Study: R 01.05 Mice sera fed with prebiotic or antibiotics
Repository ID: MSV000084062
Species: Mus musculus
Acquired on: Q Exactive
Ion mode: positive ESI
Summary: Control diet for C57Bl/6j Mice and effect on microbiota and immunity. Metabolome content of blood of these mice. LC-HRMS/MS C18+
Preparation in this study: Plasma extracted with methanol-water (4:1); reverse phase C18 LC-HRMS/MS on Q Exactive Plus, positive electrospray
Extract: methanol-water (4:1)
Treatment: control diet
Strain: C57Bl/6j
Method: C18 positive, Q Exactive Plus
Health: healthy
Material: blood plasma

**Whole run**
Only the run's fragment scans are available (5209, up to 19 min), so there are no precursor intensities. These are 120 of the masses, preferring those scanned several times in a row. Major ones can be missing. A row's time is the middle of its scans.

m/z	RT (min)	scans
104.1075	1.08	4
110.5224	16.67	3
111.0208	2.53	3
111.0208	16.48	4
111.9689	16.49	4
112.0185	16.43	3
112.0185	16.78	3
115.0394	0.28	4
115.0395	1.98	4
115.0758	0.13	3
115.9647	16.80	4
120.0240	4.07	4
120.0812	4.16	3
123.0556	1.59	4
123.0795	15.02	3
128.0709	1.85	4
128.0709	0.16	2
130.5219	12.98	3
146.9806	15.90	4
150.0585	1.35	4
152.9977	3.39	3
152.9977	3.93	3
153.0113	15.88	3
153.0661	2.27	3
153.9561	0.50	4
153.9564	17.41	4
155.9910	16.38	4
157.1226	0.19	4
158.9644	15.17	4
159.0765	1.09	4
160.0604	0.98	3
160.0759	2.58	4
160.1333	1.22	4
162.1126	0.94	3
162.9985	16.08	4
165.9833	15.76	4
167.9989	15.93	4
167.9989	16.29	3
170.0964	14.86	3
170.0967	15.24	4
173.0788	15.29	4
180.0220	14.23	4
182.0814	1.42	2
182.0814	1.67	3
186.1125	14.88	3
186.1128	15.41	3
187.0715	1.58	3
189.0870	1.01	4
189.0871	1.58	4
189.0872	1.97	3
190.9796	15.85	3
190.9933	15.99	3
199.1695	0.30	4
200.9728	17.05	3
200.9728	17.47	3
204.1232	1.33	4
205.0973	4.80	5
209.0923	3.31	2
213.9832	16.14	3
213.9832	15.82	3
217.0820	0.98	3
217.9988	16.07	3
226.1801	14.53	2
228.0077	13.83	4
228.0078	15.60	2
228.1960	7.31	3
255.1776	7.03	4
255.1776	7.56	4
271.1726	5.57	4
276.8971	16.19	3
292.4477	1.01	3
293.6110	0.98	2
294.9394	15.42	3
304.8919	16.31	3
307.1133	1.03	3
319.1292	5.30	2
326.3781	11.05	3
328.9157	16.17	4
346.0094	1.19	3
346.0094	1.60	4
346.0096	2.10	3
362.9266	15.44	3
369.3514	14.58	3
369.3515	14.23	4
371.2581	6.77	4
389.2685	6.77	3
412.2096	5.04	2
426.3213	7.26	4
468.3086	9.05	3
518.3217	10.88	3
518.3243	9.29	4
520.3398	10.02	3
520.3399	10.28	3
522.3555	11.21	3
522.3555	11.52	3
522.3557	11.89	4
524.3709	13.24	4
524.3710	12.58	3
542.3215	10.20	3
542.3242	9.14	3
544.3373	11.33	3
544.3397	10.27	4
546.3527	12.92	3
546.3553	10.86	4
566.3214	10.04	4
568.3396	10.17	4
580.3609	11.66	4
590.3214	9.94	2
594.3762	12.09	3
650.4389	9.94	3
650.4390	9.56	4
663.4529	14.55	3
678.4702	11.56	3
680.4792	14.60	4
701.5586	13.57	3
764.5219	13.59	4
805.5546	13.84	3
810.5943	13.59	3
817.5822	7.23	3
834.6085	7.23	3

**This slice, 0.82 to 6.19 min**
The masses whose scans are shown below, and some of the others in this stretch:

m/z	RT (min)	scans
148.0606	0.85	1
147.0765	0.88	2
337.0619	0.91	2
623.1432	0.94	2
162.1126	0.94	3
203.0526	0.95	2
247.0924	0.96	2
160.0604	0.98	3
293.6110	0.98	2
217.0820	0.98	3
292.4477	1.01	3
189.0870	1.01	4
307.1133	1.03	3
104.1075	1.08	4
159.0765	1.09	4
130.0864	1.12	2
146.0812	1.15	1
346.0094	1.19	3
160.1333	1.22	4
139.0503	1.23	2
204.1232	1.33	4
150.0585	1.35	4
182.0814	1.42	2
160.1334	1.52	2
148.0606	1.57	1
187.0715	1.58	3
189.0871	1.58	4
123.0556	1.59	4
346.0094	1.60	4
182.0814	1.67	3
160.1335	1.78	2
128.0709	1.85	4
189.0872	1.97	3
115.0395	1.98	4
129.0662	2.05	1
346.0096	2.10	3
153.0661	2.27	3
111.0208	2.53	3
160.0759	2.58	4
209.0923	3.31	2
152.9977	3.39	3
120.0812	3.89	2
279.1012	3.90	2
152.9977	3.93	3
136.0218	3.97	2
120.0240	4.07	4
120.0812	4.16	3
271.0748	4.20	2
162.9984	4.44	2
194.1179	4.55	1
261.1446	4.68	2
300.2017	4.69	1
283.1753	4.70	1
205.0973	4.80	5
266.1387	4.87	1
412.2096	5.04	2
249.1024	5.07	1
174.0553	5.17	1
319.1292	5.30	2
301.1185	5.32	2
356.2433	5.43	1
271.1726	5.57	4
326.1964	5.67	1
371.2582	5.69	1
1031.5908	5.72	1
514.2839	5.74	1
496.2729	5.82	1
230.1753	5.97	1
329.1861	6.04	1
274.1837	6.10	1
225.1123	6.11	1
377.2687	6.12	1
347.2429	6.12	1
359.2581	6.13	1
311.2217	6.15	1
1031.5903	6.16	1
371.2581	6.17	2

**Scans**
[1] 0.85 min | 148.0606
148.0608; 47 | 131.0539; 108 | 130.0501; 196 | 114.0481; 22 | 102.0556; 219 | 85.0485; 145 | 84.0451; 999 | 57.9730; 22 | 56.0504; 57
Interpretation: [M+H]+ of glutamic acid (C5H9NO4); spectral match. NC(CCC(=O)O)C(=O)O.
Annotated peaks: 148.0608: precursor; 130.0501: C5H8NO3+ (H2O lost); 102.0556: C4H8NO2+ (CH2O2 lost); 84.0451: C4H6NO+ (CH2O2 + H2O lost); 56.0504: C3H6N+ (C2H4O4 lost)

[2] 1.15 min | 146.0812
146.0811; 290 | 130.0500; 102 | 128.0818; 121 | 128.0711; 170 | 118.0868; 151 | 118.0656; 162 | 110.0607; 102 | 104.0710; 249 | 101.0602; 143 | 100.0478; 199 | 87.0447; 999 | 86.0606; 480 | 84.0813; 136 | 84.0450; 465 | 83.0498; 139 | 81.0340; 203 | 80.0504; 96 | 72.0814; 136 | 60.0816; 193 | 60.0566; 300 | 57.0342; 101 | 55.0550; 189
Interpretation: Composition C6H12NO3+; not identified further.
Annotated peaks: 146.0811: precursor; 130.0500: C5H8NO3+ (CH4 lost); 128.0711: C6H10NO2+ (H2O lost); 118.0868: C5H12NO2+ (CO lost); 110.0607: C6H8NO+ (2 H2O lost); 104.0710: C4H10NO2+ (C2H2O lost); 101.0602: C5H9O2+ (CH3NO lost); 87.0447: C4H7O2+ (C2H5NO lost); 86.0606: C4H8NO+ (C2H4O2 lost); 84.0813: C5H10N+ (CH2O3 lost); 84.0450: C4H6NO+ (C2H6O2 lost); 83.0498: C5H7O+ (CH5NO2 lost); 81.0340: C5H5O+; 80.0504: C5H6N+; 72.0814: C4H10N+ (C2H2O3 lost); 60.0816: C3H10N+ (C3H2O3 lost); 57.0342: C3H5O+ (C3H7NO2 lost); 55.0550: C4H7+ (C2H5NO3 lost)

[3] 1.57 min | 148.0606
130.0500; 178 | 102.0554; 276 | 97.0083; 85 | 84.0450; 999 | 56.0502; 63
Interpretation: Putatively glutamic acid (C5H9NO4, [M+H]+): NC(CCC(=O)O)C(=O)O.
Annotated peaks: 130.0500: C5H8NO3+ (H2O lost); 102.0554: C4H8NO2+ (CH2O2 lost); 84.0450: C4H6NO+ (CH2O2 + H2O lost); 56.0502: C3H6N+ (C2H4O4 lost)

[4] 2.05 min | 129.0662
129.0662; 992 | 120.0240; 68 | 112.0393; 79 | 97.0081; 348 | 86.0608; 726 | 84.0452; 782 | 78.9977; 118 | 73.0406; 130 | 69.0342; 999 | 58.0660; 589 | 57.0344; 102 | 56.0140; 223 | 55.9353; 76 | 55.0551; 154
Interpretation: [M+H]+, C5H8N2O2, O=C1NCC(C)C(=O)N1, 5,6-dihydro thymine [level 2].
Annotated peaks: 129.0662: precursor; 112.0393: C5H6NO2+ (NH3 lost); 86.0608: C4H8NO+ (HNCO lost); 84.0452: C4H6NO+ (CH3NO lost); 73.0406: C2H5N2O+ (C3H4O lost); 69.0342: C4H5O+ (CH4N2O lost); 58.0660: C3H8N+ (C2HNO2 lost); 56.0140: C2H2NO+ (C3H7NO lost)

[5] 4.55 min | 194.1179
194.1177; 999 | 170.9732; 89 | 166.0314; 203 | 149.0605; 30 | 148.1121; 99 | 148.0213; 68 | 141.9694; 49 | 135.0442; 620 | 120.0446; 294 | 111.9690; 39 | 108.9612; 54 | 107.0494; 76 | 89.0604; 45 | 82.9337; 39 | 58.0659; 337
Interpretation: Likely formula C11H15NO2 ([M+H]+, ion C11H16NO2+).
Annotated peaks: 194.1177: precursor; 149.0605: C9H9O2+ (C2H7N lost); 148.1121: C10H14N+ (CH2O2 lost); 135.0442: C8H7O2+ (C3H9N lost); 120.0446: C7H6NO+ (C4H10O lost); 107.0494: C7H7O+ (C4H9NO lost); 58.0659: C3H8N+ (C8H8O2 lost)

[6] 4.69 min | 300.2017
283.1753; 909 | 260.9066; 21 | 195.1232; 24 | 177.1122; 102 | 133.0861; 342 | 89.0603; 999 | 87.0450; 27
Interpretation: Hexaethylene glycol, OCCOCCOCCOCCOCCOCCO; C12H26O7, [M+NH4]+. No standard was run. Likely class: Organooxygen compounds.
Annotated peaks: 133.0861: C6H13O3+ from *CCOCCOCCO; 89.0603: C4H9O2+ from *CCOCCO
Ranked candidates for C12H26O7 [M+NH4]+: Hexaethylene glycol, OCCOCCOCCOCCOCCOCCO 94%; not listed 6%

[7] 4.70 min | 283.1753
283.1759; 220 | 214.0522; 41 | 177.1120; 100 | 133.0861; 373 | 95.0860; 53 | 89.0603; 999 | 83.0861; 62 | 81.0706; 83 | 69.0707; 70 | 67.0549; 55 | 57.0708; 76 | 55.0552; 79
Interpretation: Comes out with scan 6, and the two masses fit one molecule, C12H26O7, as [M+NH4]+ there and [M+H]+ here. The ion is then C12H27O7+.
Annotated peaks: 283.1759: precursor; 177.1120: C8H17O4+ (C4H10O3 lost); 133.0861: C6H13O3+ (C6H14O4 lost); 95.0860: C7H11+; 89.0603: C4H9O2+ (C8H18O5 lost); 83.0861: C6H11+; 81.0706: C6H9+; 69.0707: C5H9+; 67.0549: C5H7+; 57.0708: C4H9+; 55.0552: C4H7+

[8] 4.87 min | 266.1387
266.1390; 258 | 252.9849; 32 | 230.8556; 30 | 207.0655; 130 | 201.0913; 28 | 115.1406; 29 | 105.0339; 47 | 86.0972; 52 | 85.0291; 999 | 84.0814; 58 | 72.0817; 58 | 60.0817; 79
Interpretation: Composition C14H20NO4+; not identified further.
Annotated peaks: 266.1390: precursor; 207.0655: C11H11O4+ (C3H9N lost); 105.0339: C7H5O+ (C7H15NO3 lost); 86.0972: C5H12N+ (C9H8O4 lost); 85.0291: C4H5O2+ (C10H15NO2 lost); 84.0814: C5H10N+ (C9H10O4 lost); 72.0817: C4H10N+ (C10H10O4 lost); 60.0817: C3H10N+

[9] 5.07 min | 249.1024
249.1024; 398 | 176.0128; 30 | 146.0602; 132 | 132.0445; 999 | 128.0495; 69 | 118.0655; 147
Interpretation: Likely formula C16H12N2O ([M+H]+, ion C16H13N2O+). Likely class: Indoles and derivatives.
Annotated peaks: 249.1024: precursor; 146.0602: C9H8NO+ (C7H5N lost); 132.0445: C8H6NO+ (C8H7N lost); 128.0495: C9H6N+ (C7H7NO lost); 118.0655: C8H8N+ (C8H5NO lost)
Ranked candidates for C16H12N2O [M+H]+: 2-(1H-indol-3-yl)-1,2-dihydroindol-3-one, O=C1c2ccccc2NC1c1c[nH]c2ccccc12 33%; 3-(1H-indol-3-yl)-1,3-dihydroindol-2-one, OC1=Nc2ccccc2C1c1c[nH]c2ccccc12 (in silico) 4%; 2-(1H-indol-3-ylmethylideneamino)benzaldehyde, O=Cc1ccccc1N=Cc1c[nH]c2ccccc12 4%; not listed 59%

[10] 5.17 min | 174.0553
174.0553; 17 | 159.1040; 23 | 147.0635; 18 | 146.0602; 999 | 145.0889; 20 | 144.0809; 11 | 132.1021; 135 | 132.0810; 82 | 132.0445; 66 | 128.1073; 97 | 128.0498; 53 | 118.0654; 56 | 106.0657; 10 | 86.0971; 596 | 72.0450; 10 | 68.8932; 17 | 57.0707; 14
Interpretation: Composition C10H8NO2+; not identified further.
Annotated peaks: 174.0553: precursor; 146.0602: C9H8NO+ (CO lost); 132.0445: C8H6NO+ (C2H2O lost); 128.0498: C9H6N+ (CH2O2 lost); 118.0654: C8H8N+ (C2O2 lost)
Ranked candidates: N-Phenylmaleimide, O=C1C=CC(=O)N1c1ccccc1 as [M+H]+ 9%; (2-oxo-2,3-dihydro-1H-indol-3-yl)acetic acid, O=C(O)CC1C(O)=Nc2ccccc21 as [M+H-H2O]+ 6%; not listed 85%

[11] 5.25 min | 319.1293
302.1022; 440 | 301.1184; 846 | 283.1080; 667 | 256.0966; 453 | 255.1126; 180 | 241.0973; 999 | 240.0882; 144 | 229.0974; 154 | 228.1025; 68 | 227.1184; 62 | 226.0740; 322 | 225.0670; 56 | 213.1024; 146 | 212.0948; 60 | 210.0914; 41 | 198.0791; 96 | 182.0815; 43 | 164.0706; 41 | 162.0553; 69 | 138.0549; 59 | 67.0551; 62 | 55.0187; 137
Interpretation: Likely formula C16H18N2O5 ([M+H]+, ion C16H19N2O5+).
Annotated peaks: 283.1080: C16H15N2O3+ (2 H2O lost); 241.0973: C14H13N2O2+ (C2H6O3 lost); 240.0882: C11H14NO5+ (C5H5N lost); 229.0974: C13H13N2O2+ (C3H6O3 lost); 228.1025: C14H14NO2+ (C2H5NO3 lost); 227.1184: C14H15N2O+ (C2H4O4 lost); 226.0740: C13H10N2O2+•; 225.0670: C13H9N2O2+; 213.1024: C13H13N2O+ (C3H6O4 lost); 210.0914: C14H12NO+ (C2H7NO4 lost); 182.0815: C9H12NO3+ (C7H7NO2 lost); 164.0706: C9H10NO2+ (C7H9NO3 lost); 162.0553: C9H8NO2+ (C7H11NO3 lost); 138.0549: C7H8NO2+ (C9H11NO3 lost); 67.0551: C5H7+; 55.0187: C3H3O+
Ranked candidates for C16H18N2O5 [M+H]+: C=CC1=C(C)C(=O)NC1(O)C=C1NC(=O)C(CCC(=O)O)=C1C 19%; C=CC1=C(C)C(=O)NC1=CC1(O)NC(=O)C(CCC(=O)O)=C1C 8%; C=CC1=C(C)C(O)(C=C2NC(=O)C(CCC(=O)O)=C2C)NC1=O 6%; not listed 67%

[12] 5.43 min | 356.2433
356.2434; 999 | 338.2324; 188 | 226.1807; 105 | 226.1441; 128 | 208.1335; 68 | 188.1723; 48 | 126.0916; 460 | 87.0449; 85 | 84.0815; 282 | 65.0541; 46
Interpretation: Composition C19H34NO5+; not identified further.
Annotated peaks: 356.2434: precursor; 226.1807: C13H24NO2+ (C6H10O3 lost); 226.1441: C12H20NO3+ (C7H14O2 lost); 208.1335: C12H18NO2+ (C7H16O3 lost); 126.0916: C7H12NO+; 87.0449: C4H7O2+; 84.0815: C5H10N+

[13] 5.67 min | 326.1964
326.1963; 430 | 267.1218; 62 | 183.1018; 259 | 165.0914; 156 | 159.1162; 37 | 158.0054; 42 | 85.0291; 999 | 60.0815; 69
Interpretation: Fragments are those of a acylcarnitine. Mass fits CAR 10:3;O, C17H27NO5, as [M+H]+.
Annotated peaks: 326.1963: precursor; 183.1018: C10H15O3+ (C7H13NO2 lost); 165.0914: C10H13O2+ (C7H15NO3 lost); 85.0291: C4H5O2+; 60.0815: C3H10N+

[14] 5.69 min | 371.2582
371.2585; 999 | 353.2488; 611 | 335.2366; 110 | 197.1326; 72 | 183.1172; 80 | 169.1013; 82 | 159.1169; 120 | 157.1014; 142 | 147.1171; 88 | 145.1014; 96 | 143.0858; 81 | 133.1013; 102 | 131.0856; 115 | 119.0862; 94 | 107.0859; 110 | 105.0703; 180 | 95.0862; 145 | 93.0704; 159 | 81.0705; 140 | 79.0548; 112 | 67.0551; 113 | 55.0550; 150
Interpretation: Composition C24H35O3+; not identified further.
Annotated peaks: 371.2585: precursor; 353.2488: C24H33O2+ (H2O lost); 197.1326: C15H17+ (C9H18O3 lost); 183.1172: C14H15+ (C10H20O3 lost); 169.1013: C13H13+; 159.1169: C12H15+; 157.1014: C12H13+; 147.1171: C11H15+; 145.1014: C11H13+; 143.0858: C11H11+; 133.1013: C10H13+; 131.0856: C10H11+; 119.0862: C9H11+; 107.0859: C8H11+; 105.0703: C8H9+; 95.0862: C7H11+; 93.0704: C7H9+; 81.0705: C6H9+; 79.0548: C6H7+; 67.0551: C5H7+; 55.0550: C4H7+

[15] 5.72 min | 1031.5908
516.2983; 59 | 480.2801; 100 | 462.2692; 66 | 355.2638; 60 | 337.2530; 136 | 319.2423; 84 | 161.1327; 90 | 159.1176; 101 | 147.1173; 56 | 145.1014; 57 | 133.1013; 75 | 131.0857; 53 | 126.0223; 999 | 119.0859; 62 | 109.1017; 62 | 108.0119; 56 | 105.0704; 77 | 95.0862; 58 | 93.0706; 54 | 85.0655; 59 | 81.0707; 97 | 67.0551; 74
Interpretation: Composition C52H91N2O14S2+; not identified further.
Annotated peaks: 480.2801: C26H42NO5S+; 462.2692: C26H40NO4S+; 355.2638: C24H35O2+; 161.1327: C12H17+; 159.1176: C12H15+; 147.1173: C11H15+; 145.1014: C11H13+; 133.1013: C10H13+; 131.0857: C10H11+; 126.0223: C2H8NO3S+; 119.0859: C9H11+; 109.1017: C8H13+; 108.0119: C2H6NO2S+; 105.0704: C8H9+; 95.0862: C7H11+; 93.0706: C7H9+; 85.0655: C5H9O+; 81.0707: C6H9+; 67.0551: C5H7+

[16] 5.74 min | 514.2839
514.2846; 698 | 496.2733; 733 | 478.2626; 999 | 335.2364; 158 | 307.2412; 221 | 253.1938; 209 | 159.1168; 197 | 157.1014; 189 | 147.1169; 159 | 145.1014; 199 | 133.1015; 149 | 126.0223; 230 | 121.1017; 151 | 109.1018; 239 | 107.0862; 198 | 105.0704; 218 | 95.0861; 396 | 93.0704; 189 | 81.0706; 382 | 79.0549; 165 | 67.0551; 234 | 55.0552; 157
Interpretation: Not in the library, but it fragments like Taurodeoxycholic acid (CC(CCC(=O)NCCS(=O)(=O)O)C1CCC2C3CCC4CC(O)CCC4(C)C3CC(O)C12C) offset by +13.9793 = +O -H2. (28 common, 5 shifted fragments) Ion C26H44NO7S+, neutral C26H43NO7S. The link is tentative.
Annotated peaks: 514.2846: precursor; 496.2733: C26H42NO6S+ (H2O lost); 478.2626: C26H40NO5S+ (2 H2O lost); 159.1168: C12H15+; 157.1014: C12H13+; 147.1169: C11H15+; 145.1014: C11H13+; 133.1015: C10H13+; 126.0223: C2H8NO3S+; 121.1017: C9H13+; 109.1018: C8H13+; 107.0862: C8H11+; 105.0704: C8H9+; 95.0861: C7H11+; 93.0704: C7H9+; 81.0706: C6H9+; 79.0549: C6H7+; 67.0551: C5H7+; 55.0552: C4H7+

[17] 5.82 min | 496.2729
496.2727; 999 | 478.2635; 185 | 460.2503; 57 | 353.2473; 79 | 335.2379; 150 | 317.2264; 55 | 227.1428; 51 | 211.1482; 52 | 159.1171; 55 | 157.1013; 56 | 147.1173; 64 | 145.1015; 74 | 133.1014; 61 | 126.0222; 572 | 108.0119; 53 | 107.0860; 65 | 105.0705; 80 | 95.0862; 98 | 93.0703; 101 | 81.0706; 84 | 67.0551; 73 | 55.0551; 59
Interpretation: Composition C26H42NO6S+; not identified further.
Annotated peaks: 496.2727: precursor; 478.2635: C26H40NO5S+ (H2O lost); 335.2379: C24H31O+; 211.1482: C16H19+; 159.1171: C12H15+; 157.1013: C12H13+; 147.1173: C11H15+; 145.1015: C11H13+; 133.1014: C10H13+; 126.0222: C2H8NO3S+; 108.0119: C2H6NO2S+; 107.0860: C8H11+; 105.0705: C8H9+; 95.0862: C7H11+; 93.0703: C7H9+; 81.0706: C6H9+; 67.0551: C5H7+; 55.0551: C4H7+

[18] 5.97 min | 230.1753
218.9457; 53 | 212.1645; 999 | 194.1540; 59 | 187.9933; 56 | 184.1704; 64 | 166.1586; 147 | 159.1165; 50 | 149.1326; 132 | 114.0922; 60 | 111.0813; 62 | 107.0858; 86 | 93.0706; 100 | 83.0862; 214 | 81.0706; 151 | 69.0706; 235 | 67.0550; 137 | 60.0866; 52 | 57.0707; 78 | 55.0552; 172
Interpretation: Likely formula C12H23NO3 ([M+H]+, ion C12H24NO3+).
Annotated peaks: 212.1645: C12H22NO2+ (H2O lost); 194.1540: C12H20NO+ (2 H2O lost); 184.1704: C11H22NO+ (CH2O2 lost); 159.1165: C12H15+; 149.1326: C11H17+; 114.0922: C6H12NO+ (C6H12O2 lost); 111.0813: C7H11O+ (C5H13NO2 lost); 107.0858: C8H11+; 93.0706: C7H9+; 83.0862: C6H11+ (C6H13NO3 lost); 81.0706: C6H9+ (C6H15NO3 lost); 69.0706: C5H9+ (C7H15NO3 lost); 67.0550: C5H7+ (C7H17NO3 lost); 57.0707: C4H9+ (C8H15NO3 lost); 55.0552: C4H7+ (C8H17NO3 lost)

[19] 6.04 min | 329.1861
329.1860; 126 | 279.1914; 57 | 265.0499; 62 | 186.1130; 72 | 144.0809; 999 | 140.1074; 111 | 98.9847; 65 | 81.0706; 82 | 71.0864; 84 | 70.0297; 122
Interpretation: Likely formula C19H24N2O3 ([M+H]+, ion C19H25N2O3+).
Annotated peaks: 329.1860: precursor; 186.1130: C9H16NO3+ (C10H9N lost); 144.0809: C10H10N+ (C9H15NO3 lost); 140.1074: C8H14NO+ (C11H11NO2 lost); 81.0706: C6H9+; 71.0864: C5H11+; 70.0297: C3H4NO+

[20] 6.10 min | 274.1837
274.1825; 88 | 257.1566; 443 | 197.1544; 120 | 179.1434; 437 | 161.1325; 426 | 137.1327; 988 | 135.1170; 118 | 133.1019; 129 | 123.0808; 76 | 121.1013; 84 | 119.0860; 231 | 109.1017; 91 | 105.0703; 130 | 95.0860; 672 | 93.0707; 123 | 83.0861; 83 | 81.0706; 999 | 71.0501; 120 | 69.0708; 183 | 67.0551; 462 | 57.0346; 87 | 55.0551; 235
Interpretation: Composition C14H28NO2S+; not identified further.
Annotated peaks: 274.1825: precursor; 197.1544: C12H21O2+ (C2H7NS lost); 179.1434: C12H19O+; 161.1325: C12H17+; 137.1327: C10H17+ (C4H11NO2S lost); 135.1170: C10H15+; 133.1019: C10H13+; 123.0808: C8H11O+; 121.1013: C9H13+; 119.0860: C9H11+; 109.1017: C8H13+ (C6H15NO2S lost); 105.0703: C8H9+; 95.0860: C7H11+ (C7H17NO2S lost); 93.0707: C7H9+; 83.0861: C6H11+ (C8H17NO2S lost); 81.0706: C6H9+ (C8H19NO2S lost); 71.0501: C4H7O+; 69.0708: C5H9+; 67.0551: C5H7+; 57.0346: C3H5O+; 55.0551: C4H7+

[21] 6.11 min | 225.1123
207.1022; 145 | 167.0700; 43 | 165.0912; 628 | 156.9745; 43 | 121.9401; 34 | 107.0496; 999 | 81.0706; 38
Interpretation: Likely formula C12H16O4 ([M+H]+, ion C12H17O4+).
Annotated peaks: 207.1022: C12H15O3+ (H2O lost); 167.0700: C9H11O3+ (C3H6O lost); 165.0912: C10H13O2+ (C2H4O2 lost); 107.0496: C7H7O+ (C5H10O3 lost)

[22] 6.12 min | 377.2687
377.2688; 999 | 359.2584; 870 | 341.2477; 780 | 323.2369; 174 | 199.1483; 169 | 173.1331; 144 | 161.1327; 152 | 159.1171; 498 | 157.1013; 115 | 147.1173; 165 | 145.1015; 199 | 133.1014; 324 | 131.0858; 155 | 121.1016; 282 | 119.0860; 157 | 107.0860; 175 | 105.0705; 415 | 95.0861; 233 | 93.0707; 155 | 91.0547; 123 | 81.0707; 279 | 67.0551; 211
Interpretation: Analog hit: cholic acid | CC(CCC(=O)O)C1CCC2C3C(O)CC4CC(O)CCC4(C)C3CC(O)C12C | [M+H-H2O]+ | delta -14.0157 | -CH2. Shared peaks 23, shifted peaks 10. That gives C23H37O4+. Treat the relationship as a lead only.
Annotated peaks: 377.2688: precursor; 359.2584: C23H35O3+ (H2O lost); 341.2477: C23H33O2+ (2 H2O lost); 199.1483: C15H19+ (C8H18O4 lost); 173.1331: C13H17+; 161.1327: C12H17+; 159.1171: C12H15+; 157.1013: C12H13+; 147.1173: C11H15+; 145.1015: C11H13+; 133.1014: C10H13+; 131.0858: C10H11+; 121.1016: C9H13+; 119.0860: C9H11+; 107.0860: C8H11+; 105.0705: C8H9+; 95.0861: C7H11+; 93.0707: C7H9+; 91.0547: C7H7+; 81.0707: C6H9+; 67.0551: C5H7+

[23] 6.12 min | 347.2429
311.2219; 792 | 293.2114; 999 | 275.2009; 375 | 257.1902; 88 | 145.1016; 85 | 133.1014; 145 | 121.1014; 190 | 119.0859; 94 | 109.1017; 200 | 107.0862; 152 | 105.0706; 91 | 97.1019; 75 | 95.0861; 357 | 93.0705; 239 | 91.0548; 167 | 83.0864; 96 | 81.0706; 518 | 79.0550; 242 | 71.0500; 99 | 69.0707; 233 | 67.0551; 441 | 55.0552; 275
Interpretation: Likely formula C18H34O6 ([M+H]+, ion C18H35O6+).
Annotated peaks: 311.2219: C18H31O4+ (2 H2O lost); 293.2114: C18H29O3+ (3 H2O lost); 275.2009: C18H27O2+; 257.1902: C18H25O+; 145.1016: C11H13+; 133.1014: C10H13+; 121.1014: C9H13+; 119.0859: C9H11+; 109.1017: C8H13+; 107.0862: C8H11+; 105.0706: C8H9+; 97.1019: C7H13+; 95.0861: C7H11+; 93.0705: C7H9+; 91.0548: C7H7+; 83.0864: C6H11+; 81.0706: C6H9+; 79.0550: C6H7+; 71.0500: C4H7O+; 69.0707: C5H9+; 67.0551: C5H7+; 55.0552: C4H7+

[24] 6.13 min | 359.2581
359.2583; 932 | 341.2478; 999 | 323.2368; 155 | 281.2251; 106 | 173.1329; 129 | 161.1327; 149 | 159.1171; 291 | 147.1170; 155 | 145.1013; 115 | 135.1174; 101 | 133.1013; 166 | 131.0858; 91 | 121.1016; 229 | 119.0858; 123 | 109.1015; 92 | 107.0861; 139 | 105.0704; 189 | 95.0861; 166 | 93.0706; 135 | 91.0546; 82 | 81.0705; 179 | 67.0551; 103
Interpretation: Composition C23H35O3+; not identified further.
Annotated peaks: 359.2583: precursor; 341.2478: C23H33O2+ (H2O lost); 173.1329: C13H17+ (C10H18O3 lost); 161.1327: C12H17+ (C11H18O3 lost); 159.1171: C12H15+; 147.1170: C11H15+; 145.1013: C11H13+; 135.1174: C10H15+; 133.1013: C10H13+; 131.0858: C10H11+; 121.1016: C9H13+; 119.0858: C9H11+; 109.1015: C8H13+; 107.0861: C8H11+; 105.0704: C8H9+; 95.0861: C7H11+; 93.0706: C7H9+; 91.0546: C7H7+; 81.0705: C6H9+; 67.0551: C5H7+

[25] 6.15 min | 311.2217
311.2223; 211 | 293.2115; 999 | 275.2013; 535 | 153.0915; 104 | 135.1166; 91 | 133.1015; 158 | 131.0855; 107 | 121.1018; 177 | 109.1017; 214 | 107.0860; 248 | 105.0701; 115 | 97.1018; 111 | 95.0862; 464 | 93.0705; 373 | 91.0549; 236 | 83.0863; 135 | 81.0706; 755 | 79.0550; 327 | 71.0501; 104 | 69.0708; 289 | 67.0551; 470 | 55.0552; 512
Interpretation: Elutes with scan 23, and the two masses fit one molecule, C18H34O6, as [M+H]+ there and [M+H-2H2O]+ here. The ion is then C18H31O4+.
Annotated peaks: 311.2223: precursor; 293.2115: C18H29O3+ (H2O lost); 275.2013: C18H27O2+ (2 H2O lost); 153.0915: C9H13O2+ (C9H18O2 lost); 135.1166: C10H15+ (C8H16O4 lost); 133.1015: C10H13+ (C8H18O4 lost); 131.0855: C10H11+; 121.1018: C9H13+ (C9H18O4 lost); 109.1017: C8H13+; 107.0860: C8H11+; 105.0701: C8H9+; 97.1018: C7H13+; 95.0862: C7H11+; 93.0705: C7H9+; 91.0549: C7H7+; 83.0863: C6H11+; 81.0706: C6H9+; 79.0550: C6H7+; 71.0501: C4H7O+; 69.0708: C5H9+; 67.0551: C5H7+; 55.0552: C4H7+

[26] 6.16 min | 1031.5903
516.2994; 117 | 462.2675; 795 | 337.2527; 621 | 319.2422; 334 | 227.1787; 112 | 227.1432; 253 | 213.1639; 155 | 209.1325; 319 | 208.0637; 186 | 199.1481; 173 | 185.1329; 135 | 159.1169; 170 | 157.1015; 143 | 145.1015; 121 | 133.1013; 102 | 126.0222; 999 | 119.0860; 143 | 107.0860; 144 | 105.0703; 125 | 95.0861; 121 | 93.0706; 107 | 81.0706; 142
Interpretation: Composition C52H91N2O14S2+; not identified further.
Annotated peaks: 462.2675: C29H36NO4+; 337.2527: C16H37N2O3S+; 319.2422: C16H35N2O2S+; 227.1432: C16H19O+; 213.1639: C16H21+; 208.0637: C13H8N2O+•; 199.1481: C15H19+; 185.1329: C14H17+; 159.1169: C12H15+; 157.1015: C12H13+; 145.1015: C11H13+; 133.1013: C10H13+; 126.0222: C2H8NO3S+; 119.0860: C9H11+; 107.0860: C8H11+; 105.0703: C8H9+; 95.0861: C7H11+; 93.0706: C7H9+; 81.0706: C6H9+

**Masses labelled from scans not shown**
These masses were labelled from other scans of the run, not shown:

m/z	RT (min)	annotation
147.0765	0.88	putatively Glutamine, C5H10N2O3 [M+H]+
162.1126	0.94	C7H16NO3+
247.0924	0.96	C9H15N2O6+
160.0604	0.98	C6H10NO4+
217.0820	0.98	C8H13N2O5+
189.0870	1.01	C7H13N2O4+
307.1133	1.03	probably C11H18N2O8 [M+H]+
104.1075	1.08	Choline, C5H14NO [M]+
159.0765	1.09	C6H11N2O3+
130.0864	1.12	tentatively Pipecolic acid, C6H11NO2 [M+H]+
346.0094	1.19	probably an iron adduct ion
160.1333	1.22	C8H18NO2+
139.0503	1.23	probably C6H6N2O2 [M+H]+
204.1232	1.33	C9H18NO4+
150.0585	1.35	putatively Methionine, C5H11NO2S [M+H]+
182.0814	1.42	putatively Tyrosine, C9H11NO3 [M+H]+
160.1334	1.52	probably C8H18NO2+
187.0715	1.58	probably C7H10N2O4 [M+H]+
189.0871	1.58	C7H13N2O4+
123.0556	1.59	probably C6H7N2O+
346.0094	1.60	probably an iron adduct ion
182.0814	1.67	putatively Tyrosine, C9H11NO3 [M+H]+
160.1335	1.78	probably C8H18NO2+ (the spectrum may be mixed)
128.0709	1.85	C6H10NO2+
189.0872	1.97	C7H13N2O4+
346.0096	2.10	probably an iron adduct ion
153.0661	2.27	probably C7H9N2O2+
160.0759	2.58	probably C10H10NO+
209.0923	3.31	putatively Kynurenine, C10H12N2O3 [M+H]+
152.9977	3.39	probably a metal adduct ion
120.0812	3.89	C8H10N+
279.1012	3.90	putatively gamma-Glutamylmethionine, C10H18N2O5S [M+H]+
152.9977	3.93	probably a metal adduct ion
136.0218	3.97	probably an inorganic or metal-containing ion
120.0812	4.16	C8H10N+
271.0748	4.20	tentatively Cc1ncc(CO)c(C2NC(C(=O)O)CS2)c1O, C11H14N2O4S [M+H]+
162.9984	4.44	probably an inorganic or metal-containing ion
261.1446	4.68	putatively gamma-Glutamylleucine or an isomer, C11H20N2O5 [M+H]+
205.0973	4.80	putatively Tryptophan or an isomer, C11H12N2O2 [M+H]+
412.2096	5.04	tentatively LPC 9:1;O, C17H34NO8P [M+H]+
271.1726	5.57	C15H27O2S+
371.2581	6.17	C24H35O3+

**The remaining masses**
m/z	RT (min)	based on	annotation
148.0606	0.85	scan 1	putatively glutamic acid, C5H9NO4 [M+H]+
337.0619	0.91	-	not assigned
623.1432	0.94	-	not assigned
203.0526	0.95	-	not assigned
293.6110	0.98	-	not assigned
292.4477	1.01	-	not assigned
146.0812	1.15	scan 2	C6H12NO3+
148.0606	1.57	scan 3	putatively glutamic acid, C5H9NO4 [M+H]+
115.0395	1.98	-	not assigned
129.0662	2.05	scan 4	putatively 5,6-dihydro thymine, C5H8N2O2 [M+H]+
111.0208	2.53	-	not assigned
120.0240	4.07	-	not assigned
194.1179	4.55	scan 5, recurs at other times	probably C11H15NO2 [M+H]+ (perhaps background, or a peak's tail)
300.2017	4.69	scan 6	Hexaethylene glycol, C12H26O7 [M+NH4]+, usually a lab contaminant
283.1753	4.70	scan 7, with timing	probably [M+H]+ of the molecule that gives 300.2017 (Hexaethylene glycol), usually a lab contaminant
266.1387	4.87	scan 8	C14H20NO4+
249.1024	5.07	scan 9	probably C16H12N2O [M+H]+
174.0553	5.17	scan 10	C10H8NO2+
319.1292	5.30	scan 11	probably C16H18N2O5 [M+H]+
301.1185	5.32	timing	probably [M+H-H2O]+ of the molecule that gives 319.1292 (C16H18N2O5)
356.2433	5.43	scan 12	C19H34NO5+
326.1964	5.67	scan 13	CAR 10:3;O, C17H27NO5 [M+H]+
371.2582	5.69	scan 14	C24H35O3+
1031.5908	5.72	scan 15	C52H91N2O14S2+
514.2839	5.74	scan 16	C26H44NO7S+
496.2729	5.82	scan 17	C26H42NO6S+
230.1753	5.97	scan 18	probably C12H23NO3 [M+H]+
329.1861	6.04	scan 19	probably C19H24N2O3 [M+H]+
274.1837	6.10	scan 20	C14H28NO2S+
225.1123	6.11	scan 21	probably C12H16O4 [M+H]+
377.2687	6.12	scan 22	C23H37O4+
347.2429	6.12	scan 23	probably C18H34O6 [M+H]+
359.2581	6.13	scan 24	C23H35O3+
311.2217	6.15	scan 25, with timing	probably [M+H-2H2O]+ of the molecule that gives 347.2429 (C18H34O6)
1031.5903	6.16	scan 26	C52H91N2O14S2+

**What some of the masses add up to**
- At 4.69 min, 2 masses probably come from one molecule, Hexaethylene glycol (C12H26O7), usually a lab contaminant: 300.2017 [M+NH4]+ and 283.1753 [M+H]+.
- At 5.30 min, 2 masses probably come from one molecule, C16H18N2O5: 319.1292 [M+H]+ and 301.1185 [M+H-H2O]+.
- At 6.12 min, 2 masses probably come from one molecule, C18H34O6: 347.2429 [M+H]+ and 311.2217 [M+H-2H2O]+.